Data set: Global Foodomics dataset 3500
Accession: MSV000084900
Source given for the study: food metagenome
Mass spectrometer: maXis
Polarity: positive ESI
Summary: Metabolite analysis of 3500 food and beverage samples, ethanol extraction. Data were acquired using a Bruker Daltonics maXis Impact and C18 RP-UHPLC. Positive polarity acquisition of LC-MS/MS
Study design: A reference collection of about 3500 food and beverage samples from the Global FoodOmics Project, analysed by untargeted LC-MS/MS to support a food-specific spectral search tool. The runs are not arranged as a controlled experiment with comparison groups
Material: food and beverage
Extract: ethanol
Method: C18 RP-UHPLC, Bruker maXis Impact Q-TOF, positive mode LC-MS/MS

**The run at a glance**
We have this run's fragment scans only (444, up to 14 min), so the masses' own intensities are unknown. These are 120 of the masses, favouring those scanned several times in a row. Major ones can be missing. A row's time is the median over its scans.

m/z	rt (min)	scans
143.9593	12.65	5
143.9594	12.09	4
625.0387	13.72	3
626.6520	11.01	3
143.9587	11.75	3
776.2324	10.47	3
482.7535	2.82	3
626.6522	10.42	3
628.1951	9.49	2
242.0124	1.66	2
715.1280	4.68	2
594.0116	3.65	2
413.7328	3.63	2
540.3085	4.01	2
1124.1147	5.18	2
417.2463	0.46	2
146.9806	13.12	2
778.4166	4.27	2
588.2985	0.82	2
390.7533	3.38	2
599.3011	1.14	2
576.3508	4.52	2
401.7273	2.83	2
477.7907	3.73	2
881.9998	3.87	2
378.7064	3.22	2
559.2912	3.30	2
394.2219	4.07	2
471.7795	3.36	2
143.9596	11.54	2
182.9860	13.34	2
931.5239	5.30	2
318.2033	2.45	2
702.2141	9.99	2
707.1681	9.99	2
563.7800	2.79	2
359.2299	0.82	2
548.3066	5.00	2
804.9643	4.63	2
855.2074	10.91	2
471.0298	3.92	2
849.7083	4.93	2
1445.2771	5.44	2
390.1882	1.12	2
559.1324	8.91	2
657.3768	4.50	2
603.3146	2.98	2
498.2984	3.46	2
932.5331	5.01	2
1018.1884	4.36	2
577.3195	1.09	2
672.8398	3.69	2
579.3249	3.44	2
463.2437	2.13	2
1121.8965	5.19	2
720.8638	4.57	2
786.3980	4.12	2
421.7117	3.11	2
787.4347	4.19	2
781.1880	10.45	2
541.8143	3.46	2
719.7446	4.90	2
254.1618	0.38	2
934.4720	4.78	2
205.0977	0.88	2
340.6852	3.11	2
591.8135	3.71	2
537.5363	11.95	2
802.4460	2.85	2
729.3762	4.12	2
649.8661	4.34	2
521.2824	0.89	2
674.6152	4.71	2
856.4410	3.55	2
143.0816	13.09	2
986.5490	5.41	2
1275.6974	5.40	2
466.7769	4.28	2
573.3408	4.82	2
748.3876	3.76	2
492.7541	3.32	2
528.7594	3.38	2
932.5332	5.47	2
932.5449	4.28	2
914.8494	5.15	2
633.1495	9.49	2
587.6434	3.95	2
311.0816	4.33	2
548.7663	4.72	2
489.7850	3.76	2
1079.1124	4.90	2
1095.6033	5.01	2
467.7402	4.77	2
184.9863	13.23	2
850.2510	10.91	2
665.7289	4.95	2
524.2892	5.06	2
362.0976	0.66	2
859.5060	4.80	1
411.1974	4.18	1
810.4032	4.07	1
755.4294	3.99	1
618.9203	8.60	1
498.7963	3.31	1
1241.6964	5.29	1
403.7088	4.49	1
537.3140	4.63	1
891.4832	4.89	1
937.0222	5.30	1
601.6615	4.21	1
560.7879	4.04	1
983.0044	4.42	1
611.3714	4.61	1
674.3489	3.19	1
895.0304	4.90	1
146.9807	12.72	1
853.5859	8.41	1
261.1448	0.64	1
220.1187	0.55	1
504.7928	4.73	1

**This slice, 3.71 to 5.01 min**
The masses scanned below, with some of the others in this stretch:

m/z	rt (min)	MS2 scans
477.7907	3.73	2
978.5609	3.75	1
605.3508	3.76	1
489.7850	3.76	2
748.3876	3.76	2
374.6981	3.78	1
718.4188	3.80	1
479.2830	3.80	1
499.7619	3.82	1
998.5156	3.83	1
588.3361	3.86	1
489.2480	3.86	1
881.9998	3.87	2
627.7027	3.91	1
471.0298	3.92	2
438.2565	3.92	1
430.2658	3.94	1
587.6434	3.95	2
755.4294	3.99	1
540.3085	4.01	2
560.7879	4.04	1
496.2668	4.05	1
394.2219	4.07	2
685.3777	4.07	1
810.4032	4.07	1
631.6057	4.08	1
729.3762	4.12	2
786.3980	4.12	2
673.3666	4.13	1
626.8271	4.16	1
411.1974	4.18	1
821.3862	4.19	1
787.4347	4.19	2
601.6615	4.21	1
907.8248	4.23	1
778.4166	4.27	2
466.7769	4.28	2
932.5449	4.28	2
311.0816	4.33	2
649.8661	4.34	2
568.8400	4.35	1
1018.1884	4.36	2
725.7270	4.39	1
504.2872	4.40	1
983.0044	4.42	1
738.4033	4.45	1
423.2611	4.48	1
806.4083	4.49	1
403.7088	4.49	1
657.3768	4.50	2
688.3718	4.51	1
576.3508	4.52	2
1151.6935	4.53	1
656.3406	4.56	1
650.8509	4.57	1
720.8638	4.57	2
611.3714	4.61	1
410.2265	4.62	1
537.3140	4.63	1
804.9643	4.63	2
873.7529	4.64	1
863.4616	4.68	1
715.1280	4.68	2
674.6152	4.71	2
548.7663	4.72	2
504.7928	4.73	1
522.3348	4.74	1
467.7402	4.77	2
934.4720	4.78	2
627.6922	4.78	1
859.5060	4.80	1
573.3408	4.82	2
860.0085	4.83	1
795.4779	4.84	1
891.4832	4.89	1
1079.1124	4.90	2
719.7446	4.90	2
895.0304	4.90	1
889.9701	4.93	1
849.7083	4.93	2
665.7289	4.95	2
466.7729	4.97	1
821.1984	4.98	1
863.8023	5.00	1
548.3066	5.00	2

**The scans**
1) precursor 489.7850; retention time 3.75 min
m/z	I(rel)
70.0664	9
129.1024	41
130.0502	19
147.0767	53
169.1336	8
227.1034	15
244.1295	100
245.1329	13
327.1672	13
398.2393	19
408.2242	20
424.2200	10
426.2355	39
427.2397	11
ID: Fragments with one fitting formula: 130.0502 C5H8NO3+, 129.1024 C6H13N2O+. Formula: undetermined. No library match.

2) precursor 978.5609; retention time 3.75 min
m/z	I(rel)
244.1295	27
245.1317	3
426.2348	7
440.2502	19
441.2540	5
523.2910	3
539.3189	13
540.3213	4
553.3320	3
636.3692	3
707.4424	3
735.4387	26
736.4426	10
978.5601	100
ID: Ion formula probably C45H76N11O13+.

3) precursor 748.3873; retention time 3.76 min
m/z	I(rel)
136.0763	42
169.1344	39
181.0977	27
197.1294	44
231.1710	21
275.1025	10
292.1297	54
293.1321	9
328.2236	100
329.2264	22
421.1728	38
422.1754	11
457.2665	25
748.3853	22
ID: Tentatively CC(C)CC(NC(=O)C(NC(=O)C1CCCN1C(=O)C(CCC(=O)O)NC(=O)C(CCC(N)=O)NC(=O)C(N)Cc1ccc(O)cc1)C(C)C)C(=O)O or a related isomer (C35H53N7O11, [M+H]+). Class: Carboxylic acids and derivatives.
Assigned peaks:
  136.0763 C8H10NO+
  169.1344 C9H17N2O+
  181.0977 C9H13N2O2+
  197.1294 C10H17N2O2+
  231.1710 C11H23N2O3+
  748.3853 precursor

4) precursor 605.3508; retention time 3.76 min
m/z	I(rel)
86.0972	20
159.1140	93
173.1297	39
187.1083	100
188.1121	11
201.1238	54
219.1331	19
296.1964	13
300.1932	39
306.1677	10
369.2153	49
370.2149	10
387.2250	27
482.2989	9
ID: Tentatively CC(C)CC(NC(=O)C(CO)NC(=O)C(CC(C)C)NC(=O)C(NC(=O)C(N)CO)C(C)C)C(=O)NC(CO)C(=O)O or a related isomer (C26H48N6O10, [M+H]+).
Assigned peaks:
  86.0972 C5H12N+
  187.1083 C8H15N2O3+
  201.1238 C9H17N2O3+
  219.1331 C9H19N2O4+
  296.1964 C15H26N3O3+
  482.2989 C23H40N5O6+
Structure candidates for C26H48N6O10 [M+H]+, most likely first:
  CC(C)CC(NC(=O)C(CO)NC(=O)C(CC(C)C)NC(=O)C(NC(=O)C(N)CO)C(C)C)C(=O)NC(CO)C(=O)O (0.18)
  none of these (0.82)

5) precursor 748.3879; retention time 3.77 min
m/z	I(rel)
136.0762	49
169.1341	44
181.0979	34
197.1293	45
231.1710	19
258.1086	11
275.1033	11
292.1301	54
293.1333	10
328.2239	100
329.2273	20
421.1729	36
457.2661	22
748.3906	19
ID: Tentatively CC(C)CC(NC(=O)C(NC(=O)C1CCCN1C(=O)C(CCC(=O)O)NC(=O)C(CCC(N)=O)NC(=O)C(N)Cc1ccc(O)cc1)C(C)C)C(=O)O or a related isomer (C35H53N7O11, [M+H]+). Class: Carboxylic acids and derivatives.
Assigned peaks:
  136.0762 C8H10NO+
  169.1341 C9H17N2O+
  181.0979 C9H13N2O2+
  197.1293 C10H17N2O2+
  231.1710 C11H23N2O3+
  421.1729 C19H25N4O7+
  748.3906 precursor

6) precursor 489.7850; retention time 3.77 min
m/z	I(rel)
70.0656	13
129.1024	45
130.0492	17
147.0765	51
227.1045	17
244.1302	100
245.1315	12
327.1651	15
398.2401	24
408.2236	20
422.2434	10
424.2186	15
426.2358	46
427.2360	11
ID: Fragments with one fitting formula: 130.0492 C5H8NO3+, 129.1024 C6H13N2O+, 70.0656 C4H8N+. Formula: undetermined. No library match.

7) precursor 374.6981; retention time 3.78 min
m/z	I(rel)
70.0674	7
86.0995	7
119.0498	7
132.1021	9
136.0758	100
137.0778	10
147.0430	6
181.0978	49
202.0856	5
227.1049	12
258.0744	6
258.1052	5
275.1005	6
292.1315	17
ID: Fragments with one fitting formula: 136.0758 C8H10NO+, 132.1021 C6H14NO2+. Often a marker: 136.0758 (tyrosine immonium); isomers are possible. Formula: undetermined. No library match.

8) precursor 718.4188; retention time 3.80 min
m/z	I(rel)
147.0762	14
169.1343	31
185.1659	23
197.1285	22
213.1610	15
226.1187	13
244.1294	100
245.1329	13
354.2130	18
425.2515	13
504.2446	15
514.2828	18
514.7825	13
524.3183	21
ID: Fragments with one fitting formula: 169.1343 C9H17N2O+, 147.0762 C5H11N2O3+. Formula: undetermined. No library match.

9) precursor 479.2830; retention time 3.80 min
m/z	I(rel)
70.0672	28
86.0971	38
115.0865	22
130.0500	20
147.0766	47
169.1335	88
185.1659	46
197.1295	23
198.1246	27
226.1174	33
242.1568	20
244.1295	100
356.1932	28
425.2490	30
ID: Neutral losses: 3 H2O to 425.2490. Fragments with one fitting formula: 130.0500 C5H8NO3+, 115.0865 C5H11N2O+, 86.0971 C5H12N+. Often a marker: 86.0971 (leucine or isoleucine immonium); isomers are possible. Formula: undetermined. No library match.

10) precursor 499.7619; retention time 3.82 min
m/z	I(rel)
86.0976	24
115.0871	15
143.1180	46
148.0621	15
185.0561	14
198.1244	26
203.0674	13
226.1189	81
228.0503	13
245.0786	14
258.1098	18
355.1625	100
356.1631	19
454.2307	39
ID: Fragments with one fitting formula: 143.1180 C7H15N2O+, 115.0871 C5H11N2O+. Formula: undetermined. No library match.

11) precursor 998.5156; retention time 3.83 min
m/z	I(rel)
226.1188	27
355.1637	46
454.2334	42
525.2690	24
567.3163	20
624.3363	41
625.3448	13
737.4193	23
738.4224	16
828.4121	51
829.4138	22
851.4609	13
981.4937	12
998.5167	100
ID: Ion formula probably C48H72N9O14+. Another ion of the same compound would help confirm this.
Assigned peaks:
  226.1188 C10H16N3O3+
  981.4937 C48H69N8O14+ (NH3 lost)
  998.5167 precursor

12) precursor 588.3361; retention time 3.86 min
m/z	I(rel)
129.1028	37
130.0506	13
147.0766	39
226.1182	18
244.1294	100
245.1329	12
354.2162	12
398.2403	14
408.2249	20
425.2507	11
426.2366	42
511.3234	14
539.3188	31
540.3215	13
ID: Ion formula probably C28H47N5NaO7+. Another ion of the same compound would help confirm this.
Assigned peaks:
  129.1028 C6H13N2O+
  130.0506 C5H8NO3+
  147.0766 C5H11N2O3+
  226.1182 C10H16N3O3+
  511.3234 C27H44N4NaO4+ (CH3NO3 lost)

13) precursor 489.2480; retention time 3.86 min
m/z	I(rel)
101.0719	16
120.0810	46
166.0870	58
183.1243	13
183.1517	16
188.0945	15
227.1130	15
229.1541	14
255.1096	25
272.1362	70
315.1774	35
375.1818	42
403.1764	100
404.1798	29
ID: Fragments with one fitting formula: 166.0870 C9H12NO2+, 120.0810 C8H10N+. Often a marker: 120.0810 (phenylalanine immonium); isomers are possible. Formula: undetermined. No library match.

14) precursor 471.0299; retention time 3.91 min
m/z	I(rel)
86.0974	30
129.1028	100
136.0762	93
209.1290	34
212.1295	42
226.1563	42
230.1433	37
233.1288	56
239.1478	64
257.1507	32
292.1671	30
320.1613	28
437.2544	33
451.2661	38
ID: Fragments with one fitting formula: 136.0762 C8H10NO+, 129.1028 C6H13N2O+, 86.0974 C5H12N+. Often a marker: 136.0762 (tyrosine immonium), 86.0974 (leucine or isoleucine immonium); isomers are possible. Formula: undetermined. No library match.

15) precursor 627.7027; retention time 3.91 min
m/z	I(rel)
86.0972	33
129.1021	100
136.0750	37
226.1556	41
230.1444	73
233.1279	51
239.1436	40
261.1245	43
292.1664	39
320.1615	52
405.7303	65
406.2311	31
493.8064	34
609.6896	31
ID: Neutral losses: H2O to 609.6896. Fragments with one fitting formula: 86.0972 C5H12N+. Often a marker: 86.0972 (leucine or isoleucine immonium); isomers are possible. Formula: undetermined. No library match.

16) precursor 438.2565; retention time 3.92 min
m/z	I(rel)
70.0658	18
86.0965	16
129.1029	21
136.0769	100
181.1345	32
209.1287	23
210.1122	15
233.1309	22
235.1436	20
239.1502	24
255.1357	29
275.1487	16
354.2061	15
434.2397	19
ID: Fragments with one fitting formula: 129.1029 C6H13N2O+, 86.0965 C5H12N+, 70.0658 C4H8N+. Often a marker: 86.0965 (leucine or isoleucine immonium), 70.0658 (proline immonium); isomers are possible. Formula: undetermined. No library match.

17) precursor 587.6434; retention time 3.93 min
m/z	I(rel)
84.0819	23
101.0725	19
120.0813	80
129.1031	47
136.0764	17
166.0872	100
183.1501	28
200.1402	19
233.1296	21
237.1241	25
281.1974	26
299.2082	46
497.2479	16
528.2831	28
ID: Fragments with one fitting formula: 166.0872 C9H12NO2+, 136.0764 C8H10NO+, 129.1031 C6H13N2O+, 120.0813 C8H10N+. Often a marker: 136.0764 (tyrosine immonium), 120.0813 (phenylalanine immonium); isomers are possible. Formula: undetermined. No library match.

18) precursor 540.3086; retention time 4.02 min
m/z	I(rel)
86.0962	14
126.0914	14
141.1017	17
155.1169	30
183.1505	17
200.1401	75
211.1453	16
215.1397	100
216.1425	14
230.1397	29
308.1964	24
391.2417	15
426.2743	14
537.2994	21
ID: Fragments with one fitting formula: 86.0962 C5H12N+. Formula: undetermined. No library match.

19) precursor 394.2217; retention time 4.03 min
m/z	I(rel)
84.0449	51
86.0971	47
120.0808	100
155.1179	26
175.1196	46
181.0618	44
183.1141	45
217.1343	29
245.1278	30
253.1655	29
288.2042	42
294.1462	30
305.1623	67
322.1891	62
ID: Fragments with one fitting formula: 120.0808 C8H10N+, 86.0971 C5H12N+, 84.0449 C4H6NO+. Often a marker: 120.0808 (phenylalanine immonium), 86.0971 (leucine or isoleucine immonium), 84.0449 (glutamate or glutamine fragment); isomers are possible. Formula: undetermined. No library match.

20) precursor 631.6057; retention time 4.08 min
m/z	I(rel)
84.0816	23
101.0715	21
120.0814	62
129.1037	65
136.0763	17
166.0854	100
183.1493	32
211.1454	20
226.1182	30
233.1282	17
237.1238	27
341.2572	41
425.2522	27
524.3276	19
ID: Fragments with one fitting formula: 136.0763 C8H10NO+, 120.0814 C8H10N+, 101.0715 C4H9N2O+, 84.0816 C5H10N+. Often a marker: 136.0763 (tyrosine immonium), 120.0814 (phenylalanine immonium), 84.0816 (lysine or pipecolate immonium); isomers are possible. Formula: undetermined. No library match.

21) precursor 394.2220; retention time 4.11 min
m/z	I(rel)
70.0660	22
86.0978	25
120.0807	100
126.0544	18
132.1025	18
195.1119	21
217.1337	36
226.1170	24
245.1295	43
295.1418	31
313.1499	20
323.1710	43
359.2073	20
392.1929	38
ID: Fragments with one fitting formula: 132.1025 C6H14NO2+, 120.0807 C8H10N+, 70.0660 C4H8N+. Often a marker: 120.0807 (phenylalanine immonium), 70.0660 (proline immonium); isomers are possible. Formula: undetermined. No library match.

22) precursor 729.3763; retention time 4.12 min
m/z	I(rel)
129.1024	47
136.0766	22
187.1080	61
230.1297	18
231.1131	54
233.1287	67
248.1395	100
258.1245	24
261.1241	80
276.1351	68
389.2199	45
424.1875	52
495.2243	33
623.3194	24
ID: Fragments with one fitting formula: 136.0766 C8H10NO+, 129.1024 C6H13N2O+. Often a marker: 136.0766 (tyrosine immonium); isomers are possible. Formula: undetermined. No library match.

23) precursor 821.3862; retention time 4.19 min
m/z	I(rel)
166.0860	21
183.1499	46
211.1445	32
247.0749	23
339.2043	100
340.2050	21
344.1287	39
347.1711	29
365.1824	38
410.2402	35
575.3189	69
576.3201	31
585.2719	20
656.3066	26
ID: C37H57N8O11S+; most likely C37H56N8O11S as [M+H]+. No structure assigned. Class: Carboxylic acids and derivatives.
Assigned peaks:
  183.1499 C10H19N2O+
Structure candidates for C37H56N8O11S [M+H]+, most likely first:
  CCC(C)C(NC(=O)C1CCCN1C(=O)C(CCSC)NC(=O)C(N)CC(=O)O)C(=O)NC(CCC(N)=O)C(=O)NC(C)C(=O)NC(Cc1ccccc1)C(=O)O (0.21)
  CCC(C)C(NC(=O)C1CCCN1C(=O)C(CC(=O)O)NC(=O)C(N)CCSC)C(=O)NC(CCC(N)=O)C(=O)NC(C)C(=O)NC(Cc1ccccc1)C(=O)O (in silico) (0.07)
  none of these (0.72)

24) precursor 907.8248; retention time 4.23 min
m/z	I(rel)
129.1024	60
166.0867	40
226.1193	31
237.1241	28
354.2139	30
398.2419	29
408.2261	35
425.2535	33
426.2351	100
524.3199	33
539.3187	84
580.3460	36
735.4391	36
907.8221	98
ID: Fragments with one fitting formula: 129.1024 C6H13N2O+. Formula: undetermined. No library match.

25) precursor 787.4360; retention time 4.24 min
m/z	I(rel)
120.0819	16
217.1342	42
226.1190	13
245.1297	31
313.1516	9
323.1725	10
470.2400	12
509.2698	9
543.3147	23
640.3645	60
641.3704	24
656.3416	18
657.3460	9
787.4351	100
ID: Tentatively CC(C)CC(NC(=O)C(NC(=O)C(CO)NC(=O)C(CCC(N)=O)NC(=O)C1CCCN1C(=O)C1CCCN1C(=O)C(N)Cc1ccccc1)C(C)C)C(=O)O or a related isomer (C38H58N8O10, [M+H]+). Class: Polypeptides.
Assigned peaks:
  217.1342 C13H17N2O+
  226.1190 C10H16N3O3+
  245.1297 C14H17N2O2+
  640.3645 C29H50N7O9+
  787.4351 precursor

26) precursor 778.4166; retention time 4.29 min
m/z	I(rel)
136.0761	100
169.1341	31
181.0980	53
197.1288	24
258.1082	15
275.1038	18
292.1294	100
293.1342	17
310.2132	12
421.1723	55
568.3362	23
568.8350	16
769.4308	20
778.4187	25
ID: Tentatively CCC(C)C(N)C(=O)NC(C(=O)NC(Cc1ccc(O)cc1)C(=O)N1CCCC1C(=O)NC(Cc1c[nH]c2ccccc12)C(=O)NC(C(=O)O)C(C)O)C(C)C or a related isomer (C40H55N7O9, [M+H]+). Class: Polypeptides. A better scan would help confirm this.
Assigned peaks:
  136.0761 C8H10NO+
  169.1341 C9H17N2O+
  181.0980 C9H13N2O2+
  197.1288 C10H17N2O2+
  310.2132 C16H28N3O3+
  778.4187 precursor
Structure candidates for C40H55N7O9 [M+H]+, most likely first:
  CCC(C)C(N)C(=O)NC(C(=O)NC(Cc1ccc(O)cc1)C(=O)N1CCCC1C(=O)NC(Cc1c[nH]c2ccccc12)C(=O)NC(C(=O)O)C(C)O)C(C)C (0.19)
  none of these (0.81)

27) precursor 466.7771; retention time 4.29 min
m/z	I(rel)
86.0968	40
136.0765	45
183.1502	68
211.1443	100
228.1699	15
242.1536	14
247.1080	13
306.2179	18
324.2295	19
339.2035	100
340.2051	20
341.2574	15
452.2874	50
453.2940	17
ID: Fragments with one fitting formula: 136.0765 C8H10NO+, 86.0968 C5H12N+. Often a marker: 136.0765 (tyrosine immonium), 86.0968 (leucine or isoleucine immonium); isomers are possible. Formula: undetermined. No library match.

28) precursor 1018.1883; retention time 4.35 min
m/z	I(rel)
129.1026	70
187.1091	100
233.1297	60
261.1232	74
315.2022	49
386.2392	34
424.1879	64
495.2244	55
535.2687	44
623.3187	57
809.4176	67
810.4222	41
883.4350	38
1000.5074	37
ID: Fragments with one fitting formula: 129.1026 C6H13N2O+. Formula: undetermined. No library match.

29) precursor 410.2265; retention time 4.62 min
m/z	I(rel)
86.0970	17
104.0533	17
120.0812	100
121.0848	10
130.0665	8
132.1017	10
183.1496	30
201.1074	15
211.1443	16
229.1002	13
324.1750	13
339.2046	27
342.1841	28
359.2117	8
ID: Fragments with one fitting formula: 120.0812 C8H10N+, 86.0970 C5H12N+. Often a marker: 120.0812 (phenylalanine immonium), 86.0970 (leucine or isoleucine immonium); isomers are possible. Formula: undetermined. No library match.

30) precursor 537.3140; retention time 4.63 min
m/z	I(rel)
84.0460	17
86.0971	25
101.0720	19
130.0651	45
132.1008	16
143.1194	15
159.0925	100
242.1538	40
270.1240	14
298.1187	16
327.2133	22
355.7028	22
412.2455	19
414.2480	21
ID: Fragments with one fitting formula: 130.0651 C9H8N+, 86.0971 C5H12N+. Often a marker: 130.0651 (indole methylene), 86.0971 (leucine or isoleucine immonium); isomers are possible. Formula: undetermined. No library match.

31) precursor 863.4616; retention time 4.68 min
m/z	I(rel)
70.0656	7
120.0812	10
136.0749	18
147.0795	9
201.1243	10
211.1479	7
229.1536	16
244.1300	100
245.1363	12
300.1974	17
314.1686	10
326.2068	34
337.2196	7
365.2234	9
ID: Fragments with one fitting formula: 120.0812 C8H10N+, 70.0656 C4H8N+. Formula: undetermined. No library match.

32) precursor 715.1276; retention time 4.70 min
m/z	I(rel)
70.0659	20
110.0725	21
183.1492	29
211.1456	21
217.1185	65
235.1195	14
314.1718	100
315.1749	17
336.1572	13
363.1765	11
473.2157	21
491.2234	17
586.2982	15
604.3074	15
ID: Fragments with one fitting formula: 70.0659 C4H8N+. Often a marker: 70.0659 (proline immonium); isomers are possible. Formula: undetermined. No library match.

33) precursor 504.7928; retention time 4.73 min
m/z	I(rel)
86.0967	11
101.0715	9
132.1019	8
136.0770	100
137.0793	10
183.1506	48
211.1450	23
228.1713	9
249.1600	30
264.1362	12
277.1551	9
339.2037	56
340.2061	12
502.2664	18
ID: Fragments with one fitting formula: 101.0715 C4H9N2O+, 86.0967 C5H12N+. Formula: undetermined. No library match.

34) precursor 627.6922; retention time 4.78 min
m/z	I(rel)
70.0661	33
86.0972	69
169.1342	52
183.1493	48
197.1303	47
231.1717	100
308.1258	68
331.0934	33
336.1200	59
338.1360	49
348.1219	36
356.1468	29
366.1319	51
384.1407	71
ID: Fragments with one fitting formula: 169.1342 C9H17N2O+, 86.0972 C5H12N+. Often a marker: 86.0972 (leucine or isoleucine immonium); isomers are possible. Formula: undetermined. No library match.

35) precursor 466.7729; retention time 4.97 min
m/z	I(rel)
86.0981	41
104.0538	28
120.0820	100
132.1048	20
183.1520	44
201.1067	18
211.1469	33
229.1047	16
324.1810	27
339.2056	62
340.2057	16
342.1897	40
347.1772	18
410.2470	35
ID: Formula: undetermined. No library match.

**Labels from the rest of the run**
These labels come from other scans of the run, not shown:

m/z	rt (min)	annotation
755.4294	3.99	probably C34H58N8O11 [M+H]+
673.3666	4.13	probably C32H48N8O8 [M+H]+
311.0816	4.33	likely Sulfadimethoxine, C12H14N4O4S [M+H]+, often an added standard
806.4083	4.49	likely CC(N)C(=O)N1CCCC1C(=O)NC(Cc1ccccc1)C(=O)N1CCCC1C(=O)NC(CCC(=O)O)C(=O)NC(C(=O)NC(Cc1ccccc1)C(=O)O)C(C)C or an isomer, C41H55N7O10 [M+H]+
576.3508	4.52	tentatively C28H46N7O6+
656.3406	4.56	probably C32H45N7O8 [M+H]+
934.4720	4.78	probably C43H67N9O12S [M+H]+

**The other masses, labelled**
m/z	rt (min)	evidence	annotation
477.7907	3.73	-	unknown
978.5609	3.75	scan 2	tentatively C45H76N11O13+
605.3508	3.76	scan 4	tentatively CC(C)CC(NC(=O)C(CO)NC(=O)C(CC(C)C)NC(=O)C(NC(=O)C(N)CO)C(C)C)C(=O)NC(CO)C(=O)O or an isomer, C26H48N6O10 [M+H]+
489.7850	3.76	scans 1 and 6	unknown
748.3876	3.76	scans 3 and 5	tentatively CC(C)CC(NC(=O)C(NC(=O)C1CCCN1C(=O)C(CCC(=O)O)NC(=O)C(CCC(N)=O)NC(=O)C(N)Cc1ccc(O)cc1)C(C)C)C(=O)O or an isomer, C35H53N7O11 [M+H]+
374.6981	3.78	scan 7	unknown
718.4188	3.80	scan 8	unknown
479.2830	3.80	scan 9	unknown
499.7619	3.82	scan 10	unknown
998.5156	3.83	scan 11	tentatively C48H72N9O14+
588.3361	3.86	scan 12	tentatively C28H47N5NaO7+
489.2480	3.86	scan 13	unknown
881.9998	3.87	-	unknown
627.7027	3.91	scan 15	unknown
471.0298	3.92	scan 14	unknown
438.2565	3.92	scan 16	unknown
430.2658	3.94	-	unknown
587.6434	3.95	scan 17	unknown
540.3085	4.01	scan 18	unknown
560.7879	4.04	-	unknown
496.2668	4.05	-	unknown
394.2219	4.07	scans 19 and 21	unknown
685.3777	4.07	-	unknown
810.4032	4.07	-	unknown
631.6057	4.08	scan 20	unknown
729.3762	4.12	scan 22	unknown
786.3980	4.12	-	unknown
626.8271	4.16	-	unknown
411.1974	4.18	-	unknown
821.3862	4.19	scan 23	probably C37H56N8O11S [M+H]+
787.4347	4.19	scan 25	tentatively CC(C)CC(NC(=O)C(NC(=O)C(CO)NC(=O)C(CCC(N)=O)NC(=O)C1CCCN1C(=O)C1CCCN1C(=O)C(N)Cc1ccccc1)C(C)C)C(=O)O or an isomer, C38H58N8O10 [M+H]+
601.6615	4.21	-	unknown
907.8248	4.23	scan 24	unknown
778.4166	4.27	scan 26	tentatively CCC(C)C(N)C(=O)NC(C(=O)NC(Cc1ccc(O)cc1)C(=O)N1CCCC1C(=O)NC(Cc1c[nH]c2ccccc12)C(=O)NC(C(=O)O)C(C)O)C(C)C or an isomer, C40H55N7O9 [M+H]+
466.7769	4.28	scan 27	unknown
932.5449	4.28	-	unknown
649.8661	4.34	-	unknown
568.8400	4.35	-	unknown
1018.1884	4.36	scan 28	unknown
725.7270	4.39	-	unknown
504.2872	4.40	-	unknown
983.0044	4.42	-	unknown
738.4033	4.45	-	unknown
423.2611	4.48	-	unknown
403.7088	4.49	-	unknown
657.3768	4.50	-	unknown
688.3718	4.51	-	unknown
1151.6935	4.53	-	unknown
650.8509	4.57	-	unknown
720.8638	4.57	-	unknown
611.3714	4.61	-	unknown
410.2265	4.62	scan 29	unknown
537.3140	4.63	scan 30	unknown
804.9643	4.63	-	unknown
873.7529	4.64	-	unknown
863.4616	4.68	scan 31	unknown
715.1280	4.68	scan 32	unknown
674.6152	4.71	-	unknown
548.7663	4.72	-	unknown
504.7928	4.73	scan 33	unknown
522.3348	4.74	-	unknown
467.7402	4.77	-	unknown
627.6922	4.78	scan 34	unknown
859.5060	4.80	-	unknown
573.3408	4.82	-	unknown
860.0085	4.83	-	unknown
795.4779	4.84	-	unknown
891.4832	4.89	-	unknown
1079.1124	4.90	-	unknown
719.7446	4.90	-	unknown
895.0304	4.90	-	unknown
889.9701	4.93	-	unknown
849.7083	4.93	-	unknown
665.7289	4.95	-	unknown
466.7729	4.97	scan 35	unknown
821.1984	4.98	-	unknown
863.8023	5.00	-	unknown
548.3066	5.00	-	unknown